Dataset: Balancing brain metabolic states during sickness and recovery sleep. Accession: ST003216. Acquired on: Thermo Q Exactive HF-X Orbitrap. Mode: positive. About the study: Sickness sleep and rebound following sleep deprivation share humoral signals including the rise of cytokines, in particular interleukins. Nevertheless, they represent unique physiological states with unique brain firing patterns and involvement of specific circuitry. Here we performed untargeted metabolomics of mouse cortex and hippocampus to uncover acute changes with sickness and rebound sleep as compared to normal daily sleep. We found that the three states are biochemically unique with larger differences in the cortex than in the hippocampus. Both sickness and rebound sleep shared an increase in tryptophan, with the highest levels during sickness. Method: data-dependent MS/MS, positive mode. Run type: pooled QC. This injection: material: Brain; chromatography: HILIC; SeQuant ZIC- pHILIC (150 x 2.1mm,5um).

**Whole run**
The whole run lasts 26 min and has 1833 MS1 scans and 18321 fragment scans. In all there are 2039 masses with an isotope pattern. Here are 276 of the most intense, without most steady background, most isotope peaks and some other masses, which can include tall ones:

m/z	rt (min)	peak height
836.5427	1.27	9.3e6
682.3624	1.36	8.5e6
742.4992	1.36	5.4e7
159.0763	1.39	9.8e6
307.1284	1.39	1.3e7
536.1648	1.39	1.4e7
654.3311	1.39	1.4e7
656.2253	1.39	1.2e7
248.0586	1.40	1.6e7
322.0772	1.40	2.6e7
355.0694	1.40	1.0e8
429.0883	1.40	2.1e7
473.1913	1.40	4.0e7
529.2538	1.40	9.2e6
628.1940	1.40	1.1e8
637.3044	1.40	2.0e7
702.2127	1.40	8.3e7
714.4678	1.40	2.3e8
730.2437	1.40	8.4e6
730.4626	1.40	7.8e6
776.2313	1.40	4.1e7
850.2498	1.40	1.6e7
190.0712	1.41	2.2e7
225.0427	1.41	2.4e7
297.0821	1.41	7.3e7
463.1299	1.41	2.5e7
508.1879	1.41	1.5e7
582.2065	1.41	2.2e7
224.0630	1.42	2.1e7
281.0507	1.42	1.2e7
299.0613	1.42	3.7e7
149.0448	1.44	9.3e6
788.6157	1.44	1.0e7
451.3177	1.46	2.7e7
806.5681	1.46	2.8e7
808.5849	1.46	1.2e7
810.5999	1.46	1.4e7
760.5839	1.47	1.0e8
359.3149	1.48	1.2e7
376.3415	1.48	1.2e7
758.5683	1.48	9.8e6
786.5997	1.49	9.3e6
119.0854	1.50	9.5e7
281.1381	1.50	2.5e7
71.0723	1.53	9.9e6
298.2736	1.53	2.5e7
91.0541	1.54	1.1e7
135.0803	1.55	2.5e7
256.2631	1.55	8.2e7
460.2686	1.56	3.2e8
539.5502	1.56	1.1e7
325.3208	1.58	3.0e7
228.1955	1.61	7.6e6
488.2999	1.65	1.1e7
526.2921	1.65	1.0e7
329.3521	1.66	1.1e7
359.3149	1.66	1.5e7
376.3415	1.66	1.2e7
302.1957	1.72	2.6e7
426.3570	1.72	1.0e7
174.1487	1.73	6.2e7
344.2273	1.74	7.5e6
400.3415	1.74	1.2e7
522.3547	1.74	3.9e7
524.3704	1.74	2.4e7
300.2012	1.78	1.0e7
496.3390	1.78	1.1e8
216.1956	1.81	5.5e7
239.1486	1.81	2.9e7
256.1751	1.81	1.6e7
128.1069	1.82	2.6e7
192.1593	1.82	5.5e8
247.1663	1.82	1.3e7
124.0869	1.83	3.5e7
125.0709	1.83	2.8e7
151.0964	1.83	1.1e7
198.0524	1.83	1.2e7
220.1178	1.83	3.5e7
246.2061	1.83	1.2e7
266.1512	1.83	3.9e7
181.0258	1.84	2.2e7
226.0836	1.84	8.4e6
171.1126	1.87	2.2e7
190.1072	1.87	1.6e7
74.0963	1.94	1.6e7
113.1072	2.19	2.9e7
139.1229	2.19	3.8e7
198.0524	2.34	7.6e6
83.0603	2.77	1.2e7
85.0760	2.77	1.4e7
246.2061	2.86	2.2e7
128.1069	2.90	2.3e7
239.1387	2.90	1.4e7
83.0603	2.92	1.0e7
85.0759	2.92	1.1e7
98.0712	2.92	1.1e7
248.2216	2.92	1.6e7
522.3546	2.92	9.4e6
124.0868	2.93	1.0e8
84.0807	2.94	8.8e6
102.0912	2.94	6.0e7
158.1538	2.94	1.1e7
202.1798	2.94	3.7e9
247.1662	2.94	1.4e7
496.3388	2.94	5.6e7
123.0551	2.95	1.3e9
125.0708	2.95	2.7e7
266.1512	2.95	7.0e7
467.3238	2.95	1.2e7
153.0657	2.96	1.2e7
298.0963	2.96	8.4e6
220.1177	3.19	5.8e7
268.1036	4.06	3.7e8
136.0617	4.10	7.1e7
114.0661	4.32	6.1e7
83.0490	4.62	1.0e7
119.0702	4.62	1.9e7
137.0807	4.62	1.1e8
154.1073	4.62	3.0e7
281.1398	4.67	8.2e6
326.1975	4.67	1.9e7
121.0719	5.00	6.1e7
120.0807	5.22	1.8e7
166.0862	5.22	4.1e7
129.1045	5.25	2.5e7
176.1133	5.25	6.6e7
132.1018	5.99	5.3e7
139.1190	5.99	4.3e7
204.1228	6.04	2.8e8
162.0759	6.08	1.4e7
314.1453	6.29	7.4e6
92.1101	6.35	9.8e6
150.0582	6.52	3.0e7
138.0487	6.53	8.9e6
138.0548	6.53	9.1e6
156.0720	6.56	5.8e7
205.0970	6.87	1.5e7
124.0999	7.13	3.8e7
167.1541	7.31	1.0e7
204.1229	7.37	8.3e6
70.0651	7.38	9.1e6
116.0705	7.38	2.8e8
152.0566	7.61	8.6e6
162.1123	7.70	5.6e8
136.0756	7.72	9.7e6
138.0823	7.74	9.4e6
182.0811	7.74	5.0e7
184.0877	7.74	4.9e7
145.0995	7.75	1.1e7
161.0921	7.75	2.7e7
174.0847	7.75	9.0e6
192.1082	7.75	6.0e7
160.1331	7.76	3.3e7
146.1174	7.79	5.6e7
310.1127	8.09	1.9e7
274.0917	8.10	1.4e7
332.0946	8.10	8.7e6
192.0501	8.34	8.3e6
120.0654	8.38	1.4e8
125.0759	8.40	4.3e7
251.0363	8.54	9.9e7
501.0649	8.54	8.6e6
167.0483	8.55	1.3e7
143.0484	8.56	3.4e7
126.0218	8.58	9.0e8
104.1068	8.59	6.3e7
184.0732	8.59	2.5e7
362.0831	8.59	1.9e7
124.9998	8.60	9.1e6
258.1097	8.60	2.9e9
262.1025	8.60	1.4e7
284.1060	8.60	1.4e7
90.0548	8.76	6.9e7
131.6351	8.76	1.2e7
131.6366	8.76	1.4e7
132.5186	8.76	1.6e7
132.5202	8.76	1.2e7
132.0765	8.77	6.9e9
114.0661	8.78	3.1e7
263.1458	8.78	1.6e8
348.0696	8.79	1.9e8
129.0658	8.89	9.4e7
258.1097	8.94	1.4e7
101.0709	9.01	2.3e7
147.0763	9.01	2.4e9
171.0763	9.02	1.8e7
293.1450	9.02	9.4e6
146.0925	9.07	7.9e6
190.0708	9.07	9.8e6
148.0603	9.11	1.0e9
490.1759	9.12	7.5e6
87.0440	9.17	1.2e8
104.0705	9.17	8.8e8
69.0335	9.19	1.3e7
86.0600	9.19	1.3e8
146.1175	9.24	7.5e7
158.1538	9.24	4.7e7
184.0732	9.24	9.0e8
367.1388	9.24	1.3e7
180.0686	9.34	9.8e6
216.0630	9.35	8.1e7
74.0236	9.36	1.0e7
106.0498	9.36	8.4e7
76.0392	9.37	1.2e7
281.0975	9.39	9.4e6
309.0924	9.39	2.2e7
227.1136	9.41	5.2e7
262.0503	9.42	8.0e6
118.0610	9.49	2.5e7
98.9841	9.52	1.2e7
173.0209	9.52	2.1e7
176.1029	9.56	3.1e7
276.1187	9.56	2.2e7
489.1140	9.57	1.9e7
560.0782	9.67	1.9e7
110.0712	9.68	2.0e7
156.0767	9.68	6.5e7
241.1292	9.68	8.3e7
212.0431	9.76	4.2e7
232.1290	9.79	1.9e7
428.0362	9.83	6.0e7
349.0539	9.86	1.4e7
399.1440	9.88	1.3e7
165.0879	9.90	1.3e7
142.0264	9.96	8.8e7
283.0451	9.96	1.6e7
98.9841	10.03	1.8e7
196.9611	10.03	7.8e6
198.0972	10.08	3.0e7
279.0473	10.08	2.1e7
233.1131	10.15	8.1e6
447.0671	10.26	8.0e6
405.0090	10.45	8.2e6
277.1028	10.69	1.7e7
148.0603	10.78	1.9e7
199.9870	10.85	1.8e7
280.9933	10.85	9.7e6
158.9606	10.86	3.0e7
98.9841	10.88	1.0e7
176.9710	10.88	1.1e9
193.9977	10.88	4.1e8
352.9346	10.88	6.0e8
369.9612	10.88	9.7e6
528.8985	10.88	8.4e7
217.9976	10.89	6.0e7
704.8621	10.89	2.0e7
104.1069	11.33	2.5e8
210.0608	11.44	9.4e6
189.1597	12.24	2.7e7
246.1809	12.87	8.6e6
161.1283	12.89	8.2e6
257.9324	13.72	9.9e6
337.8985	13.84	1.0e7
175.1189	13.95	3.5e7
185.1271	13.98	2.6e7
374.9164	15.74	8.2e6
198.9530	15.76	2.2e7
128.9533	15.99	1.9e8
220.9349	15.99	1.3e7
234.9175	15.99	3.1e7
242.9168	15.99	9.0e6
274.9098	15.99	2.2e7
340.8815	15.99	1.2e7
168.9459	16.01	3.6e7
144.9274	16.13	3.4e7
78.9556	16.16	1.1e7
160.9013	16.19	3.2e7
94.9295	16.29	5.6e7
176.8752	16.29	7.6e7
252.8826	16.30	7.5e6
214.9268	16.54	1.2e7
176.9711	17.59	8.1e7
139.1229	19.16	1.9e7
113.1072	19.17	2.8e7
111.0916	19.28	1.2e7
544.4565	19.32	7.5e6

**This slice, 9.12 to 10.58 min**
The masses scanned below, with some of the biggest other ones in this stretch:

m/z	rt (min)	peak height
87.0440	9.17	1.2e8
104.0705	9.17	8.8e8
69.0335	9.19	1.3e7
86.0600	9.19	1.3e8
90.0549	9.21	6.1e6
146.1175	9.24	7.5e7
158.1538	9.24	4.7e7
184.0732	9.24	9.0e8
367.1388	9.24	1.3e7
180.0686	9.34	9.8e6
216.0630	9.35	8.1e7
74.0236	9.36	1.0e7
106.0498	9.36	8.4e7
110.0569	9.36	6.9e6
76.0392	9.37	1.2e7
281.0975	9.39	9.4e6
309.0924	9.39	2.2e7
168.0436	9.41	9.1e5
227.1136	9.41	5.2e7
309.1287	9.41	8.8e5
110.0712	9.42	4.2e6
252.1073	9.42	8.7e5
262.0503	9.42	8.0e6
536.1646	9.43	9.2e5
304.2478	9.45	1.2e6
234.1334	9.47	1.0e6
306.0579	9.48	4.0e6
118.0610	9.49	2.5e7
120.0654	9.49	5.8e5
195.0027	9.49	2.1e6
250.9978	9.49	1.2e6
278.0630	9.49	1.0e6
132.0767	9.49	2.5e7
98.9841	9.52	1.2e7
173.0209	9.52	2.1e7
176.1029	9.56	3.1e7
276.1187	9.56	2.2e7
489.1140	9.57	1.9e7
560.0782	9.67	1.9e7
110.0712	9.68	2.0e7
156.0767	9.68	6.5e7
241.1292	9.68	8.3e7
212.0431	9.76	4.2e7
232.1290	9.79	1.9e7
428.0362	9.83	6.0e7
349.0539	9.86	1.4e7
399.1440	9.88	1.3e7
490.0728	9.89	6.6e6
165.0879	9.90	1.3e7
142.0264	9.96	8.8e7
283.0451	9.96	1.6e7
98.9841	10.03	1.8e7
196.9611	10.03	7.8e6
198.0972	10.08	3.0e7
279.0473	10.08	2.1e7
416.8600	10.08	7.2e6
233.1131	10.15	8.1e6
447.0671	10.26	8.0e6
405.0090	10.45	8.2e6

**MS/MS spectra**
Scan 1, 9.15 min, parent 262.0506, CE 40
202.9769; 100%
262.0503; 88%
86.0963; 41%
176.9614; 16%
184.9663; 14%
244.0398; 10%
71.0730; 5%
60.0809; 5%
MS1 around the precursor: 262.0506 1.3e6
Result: Mass differences fit H2O to 244.0398, C3H9N to 202.9769. Small ions: 60.0809 C3H10N+. Formula candidates: C10H14Cl2N3O+ 0.41; C11H13NNaO3S+ 0.17; C6H17NO6PS+ 0.14.

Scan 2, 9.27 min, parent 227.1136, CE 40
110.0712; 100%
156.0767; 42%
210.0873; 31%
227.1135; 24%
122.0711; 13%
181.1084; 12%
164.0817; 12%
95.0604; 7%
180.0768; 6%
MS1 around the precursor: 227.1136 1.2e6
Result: [M+H]+ of Carnosine (C9H14N4O3); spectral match. NCCC(=O)NC(Cc1cnc[nH]1)C(=O)O.
Peak assignments:
  95.0604 C5H7N2+ (loss of C4H8N2O3)
  110.0712 C5H8N3+ histidine immonium
  122.0711 C6H8N3+ (loss of C3H7NO3)
  156.0767 C6H10N3O2+ (piece *NC(Cc1cnc[nH]1)C(=O)O)
  164.0817 C8H10N3O+ (loss of CH5NO2)
  180.0768 C8H10N3O2+ (loss of CH5NO)
  181.1084 C8H13N4O+ (loss of CH2O2)
  210.0873 C9H12N3O3+ (loss of NH3)
  227.1135 C9H15N4O3+ (precursor)

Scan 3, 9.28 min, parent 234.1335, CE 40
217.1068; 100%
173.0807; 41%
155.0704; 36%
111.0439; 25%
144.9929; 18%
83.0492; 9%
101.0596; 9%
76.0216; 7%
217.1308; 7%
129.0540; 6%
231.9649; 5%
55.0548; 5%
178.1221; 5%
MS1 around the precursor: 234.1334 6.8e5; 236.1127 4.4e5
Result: Composition C10H20NO5+; not identified further.
Peak assignments:
  55.0548 C4H7+ (loss of C6H13NO5)
  83.0492 C5H7O+ (loss of C5H13NO4)
  101.0596 C5H9O2+ (loss of C5H11NO3)
  111.0439 C6H7O2+
  129.0540 C6H9O3+ (loss of C4H11NO2)
  155.0704 C8H11O3+
  173.0807 C8H13O4+ (loss of C2H7NO)
  217.1068 C10H17O5+ (loss of NH3)

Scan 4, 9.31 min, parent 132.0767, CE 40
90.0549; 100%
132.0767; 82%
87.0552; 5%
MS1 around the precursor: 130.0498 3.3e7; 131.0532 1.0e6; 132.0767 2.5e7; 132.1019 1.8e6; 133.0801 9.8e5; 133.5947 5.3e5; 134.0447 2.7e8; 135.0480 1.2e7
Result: Likely Creatine, CN(CC(=O)O)C(=N)N (C4H9N3O2, [M+H]+). Likely class: Carboxylic acids and derivatives.
Ranked candidates for C4H9N3O2 [M+H]+:
  Creatine, CN(CC(=O)O)C(=N)N, p=86%
  other, p=14%
Peak assignments:
  87.0552 C3H7N2O+ (loss of CH3NO)
  90.0549 C3H8NO2+ (loss of CH2N2)
  132.0767 C4H10N3O2+ (precursor)

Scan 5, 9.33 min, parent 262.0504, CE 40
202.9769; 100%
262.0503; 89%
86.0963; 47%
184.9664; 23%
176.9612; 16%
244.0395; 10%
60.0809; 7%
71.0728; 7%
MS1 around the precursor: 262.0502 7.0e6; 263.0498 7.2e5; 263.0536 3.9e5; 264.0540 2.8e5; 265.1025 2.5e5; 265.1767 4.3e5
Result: Mass differences fit C3H9N to 202.9769. Small ions: 60.0809 C3H10N+. Formula candidates: C8H17KNO4S+ 0.31; C6H17NO6PS+ 0.29; C11H13NNaO3S+ 0.29.

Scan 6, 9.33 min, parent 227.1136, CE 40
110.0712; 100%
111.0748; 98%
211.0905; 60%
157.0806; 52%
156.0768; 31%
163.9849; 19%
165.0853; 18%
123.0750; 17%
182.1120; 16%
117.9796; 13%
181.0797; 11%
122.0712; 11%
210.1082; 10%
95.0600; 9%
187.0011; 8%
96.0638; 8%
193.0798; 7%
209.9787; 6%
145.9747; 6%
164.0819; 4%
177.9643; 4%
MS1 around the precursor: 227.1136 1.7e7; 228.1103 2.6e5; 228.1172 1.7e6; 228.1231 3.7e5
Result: C9H15N4O3+; most likely C9H14N4O3 as [M+H]+. No structure assigned. Some main peaks are unassigned, so the spectrum may be mixed.

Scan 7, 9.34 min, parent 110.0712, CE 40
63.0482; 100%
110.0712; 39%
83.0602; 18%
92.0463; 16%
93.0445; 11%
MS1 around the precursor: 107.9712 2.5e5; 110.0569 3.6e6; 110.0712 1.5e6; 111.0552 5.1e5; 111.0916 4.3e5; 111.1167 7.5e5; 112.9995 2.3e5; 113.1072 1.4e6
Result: Comes out with scan 2, which has this ion among its fragments, so it may be a piece broken off in the ion source. Without that clue: Composition C5H8N3+; not identified further. May be an in-source fragment. Some main peaks are unassigned, so the spectrum may be mixed. The spectrum may be mixed.

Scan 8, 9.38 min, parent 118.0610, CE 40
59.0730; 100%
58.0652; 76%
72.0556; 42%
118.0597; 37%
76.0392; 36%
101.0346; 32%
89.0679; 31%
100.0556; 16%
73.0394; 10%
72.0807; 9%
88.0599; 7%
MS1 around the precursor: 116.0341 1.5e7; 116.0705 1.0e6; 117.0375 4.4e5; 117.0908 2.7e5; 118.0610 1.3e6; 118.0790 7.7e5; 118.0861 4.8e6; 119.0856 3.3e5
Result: C3H8N3O2+; most likely C3H7N3O2 as [M+H]+. No structure assigned. The spectrum may be mixed.

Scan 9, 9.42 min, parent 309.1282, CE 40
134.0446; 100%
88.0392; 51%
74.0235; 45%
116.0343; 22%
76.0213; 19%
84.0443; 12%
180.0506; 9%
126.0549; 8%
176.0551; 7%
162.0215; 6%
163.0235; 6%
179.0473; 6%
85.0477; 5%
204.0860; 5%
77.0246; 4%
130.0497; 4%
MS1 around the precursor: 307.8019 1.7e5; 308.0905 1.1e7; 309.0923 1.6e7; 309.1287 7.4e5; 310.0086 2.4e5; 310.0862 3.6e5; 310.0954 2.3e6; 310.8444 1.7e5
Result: Small ions: 126.0549 C6H8NO2+, 116.0343 C4H6NO3+, 88.0392 C3H6NO2+, 84.0443 C4H6NO+, 74.0235 C2H4NO2+. The spectrum may be mixed.

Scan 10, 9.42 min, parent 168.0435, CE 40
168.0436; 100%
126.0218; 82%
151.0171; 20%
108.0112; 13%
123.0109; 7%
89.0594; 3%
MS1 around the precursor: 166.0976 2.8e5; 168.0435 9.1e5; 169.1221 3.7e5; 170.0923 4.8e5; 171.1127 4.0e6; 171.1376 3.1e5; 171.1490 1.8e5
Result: Tentatively 2-carbamimidamidoethanesulfonic acid, N=C(N)NCCS(=O)(=O)O (C3H9N3O3S, [M+H]+).
Ranked candidates for C3H9N3O3S [M+H]+:
  2-carbamimidamidoethanesulfonic acid, N=C(N)NCCS(=O)(=O)O, p=70%
  other, p=30%
Peak assignments:
  108.0112 C2H6NO2S+ (loss of CH4N2O)
  126.0218 C2H8NO3S+ (loss of CH2N2)
  151.0171 C3H7N2O3S+ (loss of NH3)
  168.0436 C3H10N3O3S+ (precursor)

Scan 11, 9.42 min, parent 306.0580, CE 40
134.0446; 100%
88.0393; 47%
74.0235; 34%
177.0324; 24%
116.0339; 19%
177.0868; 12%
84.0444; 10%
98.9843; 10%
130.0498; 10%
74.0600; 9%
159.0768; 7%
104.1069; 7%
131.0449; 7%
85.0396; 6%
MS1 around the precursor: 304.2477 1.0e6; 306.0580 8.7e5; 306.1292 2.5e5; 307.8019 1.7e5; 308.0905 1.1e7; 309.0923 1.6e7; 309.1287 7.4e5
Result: Small ions: 130.0498 C5H8NO3+, 116.0339 C4H6NO3+, 104.1069 C5H14NO+, 88.0393 C3H6NO2+, 85.0396 C3H5N2O+, 84.0444 C4H6NO+, 74.0600 C3H8NO+, 74.0235 C2H4NO2+. Formula candidates: C7H17NO10P+ 0.39.

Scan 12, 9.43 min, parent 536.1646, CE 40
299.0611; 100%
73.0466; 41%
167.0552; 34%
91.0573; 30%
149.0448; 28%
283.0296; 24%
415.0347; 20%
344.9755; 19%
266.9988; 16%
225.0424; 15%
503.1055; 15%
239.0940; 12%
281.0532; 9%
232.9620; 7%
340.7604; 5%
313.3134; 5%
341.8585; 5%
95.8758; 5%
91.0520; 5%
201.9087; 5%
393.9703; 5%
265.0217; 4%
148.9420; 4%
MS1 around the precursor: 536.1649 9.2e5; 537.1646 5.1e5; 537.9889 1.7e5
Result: Reads as siloxane background ion.

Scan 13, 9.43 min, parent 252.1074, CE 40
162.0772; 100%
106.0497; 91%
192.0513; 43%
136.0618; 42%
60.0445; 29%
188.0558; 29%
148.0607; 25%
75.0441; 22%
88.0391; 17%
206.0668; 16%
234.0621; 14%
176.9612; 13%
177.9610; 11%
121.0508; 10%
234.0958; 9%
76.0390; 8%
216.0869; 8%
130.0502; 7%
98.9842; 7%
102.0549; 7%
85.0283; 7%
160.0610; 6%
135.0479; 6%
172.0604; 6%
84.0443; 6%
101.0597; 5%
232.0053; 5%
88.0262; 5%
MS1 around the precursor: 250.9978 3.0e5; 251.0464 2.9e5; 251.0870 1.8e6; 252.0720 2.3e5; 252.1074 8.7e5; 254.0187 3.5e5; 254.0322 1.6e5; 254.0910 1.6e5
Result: Best ion formula, uncertain: C9H18NO7+.

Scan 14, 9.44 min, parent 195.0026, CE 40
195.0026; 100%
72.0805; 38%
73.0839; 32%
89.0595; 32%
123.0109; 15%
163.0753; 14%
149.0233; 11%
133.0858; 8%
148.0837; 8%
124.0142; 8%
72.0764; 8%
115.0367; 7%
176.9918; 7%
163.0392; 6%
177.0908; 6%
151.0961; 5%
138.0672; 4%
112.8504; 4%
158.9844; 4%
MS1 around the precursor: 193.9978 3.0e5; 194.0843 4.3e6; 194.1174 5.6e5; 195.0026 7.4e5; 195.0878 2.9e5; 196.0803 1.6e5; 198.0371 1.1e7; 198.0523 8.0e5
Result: Composition C3H9NaO6P+; not identified further. May be an in-source fragment.

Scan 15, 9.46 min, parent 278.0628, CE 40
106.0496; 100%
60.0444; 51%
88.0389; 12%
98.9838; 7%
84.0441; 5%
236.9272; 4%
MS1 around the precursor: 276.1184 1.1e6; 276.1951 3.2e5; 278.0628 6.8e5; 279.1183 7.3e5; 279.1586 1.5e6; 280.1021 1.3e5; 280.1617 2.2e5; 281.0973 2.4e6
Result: Small ions: 106.0496 C3H8NO3+, 88.0389 C3H6NO2+, 60.0444 C2H6NO+. Formula candidates: C6H17NO9P+ 0.38; C11H13NNaO6+ 0.11.

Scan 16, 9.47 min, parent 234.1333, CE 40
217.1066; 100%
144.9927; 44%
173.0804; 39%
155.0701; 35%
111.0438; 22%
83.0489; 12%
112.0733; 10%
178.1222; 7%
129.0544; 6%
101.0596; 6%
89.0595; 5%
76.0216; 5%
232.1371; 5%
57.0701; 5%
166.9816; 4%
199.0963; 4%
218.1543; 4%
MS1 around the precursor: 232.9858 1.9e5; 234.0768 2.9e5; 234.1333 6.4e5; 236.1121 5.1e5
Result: Likely Lactone G (AA-DEG), O=C1CCCCC(=O)OCCOCCO1 or a close isomer (C10H16O5, [M+NH4]+).
Ranked candidates for C10H16O5 [M+NH4]+:
  Lactone G (AA-DEG), O=C1CCCCC(=O)OCCOCCO1, p=41%
  other, p=59%
Peak assignments:
  57.0701 C4H9+ (loss of C6H11NO5)
  83.0489 C5H7O+ (loss of C5H13NO4)
  89.0595 C4H9O2+ (loss of C6H11NO3)
  101.0596 C5H9O2+ (loss of C5H11NO3)
  111.0438 C6H7O2+
  129.0544 C6H9O3+ (loss of C4H11NO2)
  155.0701 C8H11O3+
  173.0804 C8H13O4+ (loss of C2H7NO)
  199.0963 C10H15O4+ (loss of H2O + NH3)
  217.1066 C10H17O5+ (loss of NH3)

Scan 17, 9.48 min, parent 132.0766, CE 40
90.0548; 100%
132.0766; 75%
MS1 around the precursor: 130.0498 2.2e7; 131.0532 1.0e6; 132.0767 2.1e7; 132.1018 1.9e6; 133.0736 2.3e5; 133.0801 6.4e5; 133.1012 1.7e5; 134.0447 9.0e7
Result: Likely Creatine, CN(CC(=O)O)C(=N)N (C4H9N3O2, [M+H]+).
Ranked candidates for C4H9N3O2 [M+H]+:
  Creatine, CN(CC(=O)O)C(=N)N, p=85%
  other, p=15%
Peak assignments:
  90.0548 C3H8NO2+ (loss of CH2N2)
  132.0766 C4H10N3O2+ (precursor)

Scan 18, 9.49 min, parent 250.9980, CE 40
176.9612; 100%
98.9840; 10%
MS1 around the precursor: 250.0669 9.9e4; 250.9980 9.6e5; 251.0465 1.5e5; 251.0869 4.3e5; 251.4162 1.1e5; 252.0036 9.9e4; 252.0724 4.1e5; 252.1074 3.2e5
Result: Formula candidates: C6H9N2O5P2+ 0.62. Top candidate: [M+H]+ of C6H8N2O5P2.

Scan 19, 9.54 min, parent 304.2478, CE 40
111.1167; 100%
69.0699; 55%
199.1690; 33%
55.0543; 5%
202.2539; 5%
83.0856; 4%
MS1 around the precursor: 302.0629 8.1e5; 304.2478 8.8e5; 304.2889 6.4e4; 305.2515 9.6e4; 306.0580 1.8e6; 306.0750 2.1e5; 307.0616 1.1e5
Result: Composition C16H34NO4+; not identified further. Likely class: Carboxylic acids and derivatives.
Peak assignments:
  55.0543 C4H7+
  69.0699 C5H9+
  83.0856 C6H11+
  111.1167 C8H15+ (loss of C8H19NO4)
  199.1690 C12H23O2+ (loss of C4H11NO2)

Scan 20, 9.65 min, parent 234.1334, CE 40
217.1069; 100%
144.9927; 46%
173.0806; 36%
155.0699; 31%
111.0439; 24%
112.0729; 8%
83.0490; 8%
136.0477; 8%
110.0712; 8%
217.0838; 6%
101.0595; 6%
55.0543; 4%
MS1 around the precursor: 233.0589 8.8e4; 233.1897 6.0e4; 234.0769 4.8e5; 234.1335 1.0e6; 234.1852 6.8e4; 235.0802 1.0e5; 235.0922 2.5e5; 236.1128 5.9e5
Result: Likely Lactone G (AA-DEG), O=C1CCCCC(=O)OCCOCCO1 or a close isomer (C10H16O5, [M+NH4]+).
Ranked candidates for C10H16O5 [M+NH4]+:
  Lactone G (AA-DEG), O=C1CCCCC(=O)OCCOCCO1, p=41%
  other, p=59%
Peak assignments:
  55.0543 C4H7+ (loss of C6H13NO5)
  83.0490 C5H7O+ (loss of C5H13NO4)
  101.0595 C5H9O2+ (loss of C5H11NO3)
  111.0439 C6H7O2+
  155.0699 C8H11O3+
  173.0806 C8H13O4+ (loss of C2H7NO)
  217.1069 C10H17O5+ (loss of NH3)

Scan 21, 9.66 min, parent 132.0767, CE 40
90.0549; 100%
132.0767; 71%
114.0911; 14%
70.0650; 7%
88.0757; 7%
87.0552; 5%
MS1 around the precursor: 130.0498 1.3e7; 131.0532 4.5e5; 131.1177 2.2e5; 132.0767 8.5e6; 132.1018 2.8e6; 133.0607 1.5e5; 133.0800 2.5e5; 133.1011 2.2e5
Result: Likely Creatine, CN(CC(=O)O)C(=N)N (C4H9N3O2, [M+H]+). Likely class: Carboxylic acids and derivatives.
Ranked candidates for C4H9N3O2 [M+H]+:
  Creatine, CN(CC(=O)O)C(=N)N, p=83%
  other, p=17%
Peak assignments:
  87.0552 C3H7N2O+ (loss of CH3NO)
  90.0549 C3H8NO2+ (loss of CH2N2)
  132.0767 C4H10N3O2+ (precursor)

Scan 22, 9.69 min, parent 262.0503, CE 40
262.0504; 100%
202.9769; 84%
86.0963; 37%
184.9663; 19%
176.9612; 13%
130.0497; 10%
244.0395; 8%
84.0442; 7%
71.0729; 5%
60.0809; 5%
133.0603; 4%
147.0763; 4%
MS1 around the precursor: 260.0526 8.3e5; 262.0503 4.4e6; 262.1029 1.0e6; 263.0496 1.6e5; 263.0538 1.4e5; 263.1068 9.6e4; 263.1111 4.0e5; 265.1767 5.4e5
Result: Mass differences fit H2O to 244.0395, C3H9N to 202.9769. Small ions: 130.0497 C5H8NO3+, 84.0442 C4H6NO+, 60.0809 C3H10N+. Formula candidates: C6H17NO6PS+ 0.20; C11H13NNaO3S+ 0.12.

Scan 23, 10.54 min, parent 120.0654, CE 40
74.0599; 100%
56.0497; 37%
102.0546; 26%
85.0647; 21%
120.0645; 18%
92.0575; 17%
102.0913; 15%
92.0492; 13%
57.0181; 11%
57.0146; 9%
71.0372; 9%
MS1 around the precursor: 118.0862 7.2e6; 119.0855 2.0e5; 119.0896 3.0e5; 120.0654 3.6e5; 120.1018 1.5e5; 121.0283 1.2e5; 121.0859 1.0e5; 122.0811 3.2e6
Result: Mass differences fit H2O to 102.0546, CH2O2 to 74.0599, CH2O2 + H2O to 56.0497. Formula candidates: C4H10NO3+ 0.92. Top candidate: [M+H]+ of C4H9NO3. If C4H10NO3+: fragment formulas: 102.0546 C4H8NO2+, 74.0599 C3H8NO+, 56.0497 C3H6N+. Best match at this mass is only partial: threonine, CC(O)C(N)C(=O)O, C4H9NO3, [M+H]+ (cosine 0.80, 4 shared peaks).

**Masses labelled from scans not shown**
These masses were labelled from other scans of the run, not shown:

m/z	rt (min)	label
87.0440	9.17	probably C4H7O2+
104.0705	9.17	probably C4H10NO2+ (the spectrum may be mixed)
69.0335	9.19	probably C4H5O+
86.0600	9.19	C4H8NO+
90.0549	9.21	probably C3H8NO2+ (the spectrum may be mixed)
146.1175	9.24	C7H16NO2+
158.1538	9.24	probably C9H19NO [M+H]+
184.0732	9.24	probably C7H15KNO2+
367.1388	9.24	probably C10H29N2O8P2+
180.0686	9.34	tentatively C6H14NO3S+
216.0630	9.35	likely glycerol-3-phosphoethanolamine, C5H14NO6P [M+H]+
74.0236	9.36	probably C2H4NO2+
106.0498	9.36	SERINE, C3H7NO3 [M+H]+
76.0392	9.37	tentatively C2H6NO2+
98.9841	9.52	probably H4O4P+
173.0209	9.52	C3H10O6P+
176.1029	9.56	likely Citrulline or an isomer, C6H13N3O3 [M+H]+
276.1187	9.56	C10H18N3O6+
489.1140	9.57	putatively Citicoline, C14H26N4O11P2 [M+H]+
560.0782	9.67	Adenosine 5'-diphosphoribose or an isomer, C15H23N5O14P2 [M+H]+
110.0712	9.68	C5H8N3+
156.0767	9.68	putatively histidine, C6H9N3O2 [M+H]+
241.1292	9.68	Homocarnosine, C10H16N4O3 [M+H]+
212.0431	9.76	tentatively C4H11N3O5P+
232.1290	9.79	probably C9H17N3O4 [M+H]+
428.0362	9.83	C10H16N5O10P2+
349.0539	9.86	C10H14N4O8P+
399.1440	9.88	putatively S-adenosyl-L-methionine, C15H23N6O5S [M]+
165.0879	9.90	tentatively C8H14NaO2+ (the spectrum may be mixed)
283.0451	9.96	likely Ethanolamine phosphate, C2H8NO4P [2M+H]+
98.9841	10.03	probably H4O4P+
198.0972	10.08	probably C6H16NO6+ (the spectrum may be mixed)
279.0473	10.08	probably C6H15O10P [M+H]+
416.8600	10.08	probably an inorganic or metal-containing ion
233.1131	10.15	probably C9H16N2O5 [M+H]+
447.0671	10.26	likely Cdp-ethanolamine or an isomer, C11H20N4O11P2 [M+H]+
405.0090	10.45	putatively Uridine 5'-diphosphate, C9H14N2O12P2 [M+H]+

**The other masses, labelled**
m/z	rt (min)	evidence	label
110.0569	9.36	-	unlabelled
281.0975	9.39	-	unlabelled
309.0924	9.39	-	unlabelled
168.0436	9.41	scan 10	tentatively 2-carbamimidamidoethanesulfonic acid, C3H9N3O3S [M+H]+
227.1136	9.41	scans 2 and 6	putatively Carnosine, C9H14N4O3 [M+H]+
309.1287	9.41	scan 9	unlabelled
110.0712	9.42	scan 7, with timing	C5H8N3+, probably an in-source fragment of the molecule that gives 227.1136 (putatively Carnosine)
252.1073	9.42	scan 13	tentatively C9H18NO7+
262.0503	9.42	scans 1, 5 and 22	unlabelled
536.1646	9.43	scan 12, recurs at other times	probably a siloxane background ion (perhaps background, or a peak's tail)
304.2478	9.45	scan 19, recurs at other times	C16H34NO4+ (perhaps background, or a peak's tail)
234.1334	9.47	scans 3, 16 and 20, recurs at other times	likely Lactone G (AA-DEG) or an isomer, C10H16O5 [M+NH4]+, usually a lab contaminant (perhaps background, or a peak's tail)
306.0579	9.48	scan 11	unlabelled
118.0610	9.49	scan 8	probably C3H7N3O2 [M+H]+ (the spectrum may be mixed)
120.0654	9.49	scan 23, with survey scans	probably an isotope peak of 118.0610
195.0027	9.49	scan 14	probably C3H9NaO6P+
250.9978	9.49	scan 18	unlabelled
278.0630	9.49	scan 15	unlabelled
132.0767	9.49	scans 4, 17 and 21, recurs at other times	likely Creatine, C4H9N3O2 [M+H]+ (perhaps background, or a peak's tail)
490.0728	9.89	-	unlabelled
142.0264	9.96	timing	probably [M+H]+ of the molecule that gives 283.0451 (likely Ethanolamine phosphate)
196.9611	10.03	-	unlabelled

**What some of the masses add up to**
- At 9.41 min, 2 masses probably come from one molecule, putatively Carnosine (C9H14N4O3): 227.1136 [M+H]+ and 110.0712 fragment.
- At 9.96 min, 2 masses probably come from one molecule, likely Ethanolamine phosphate (C2H8NO4P): 283.0451 [2M+H]+ and 142.0264 [M+H]+.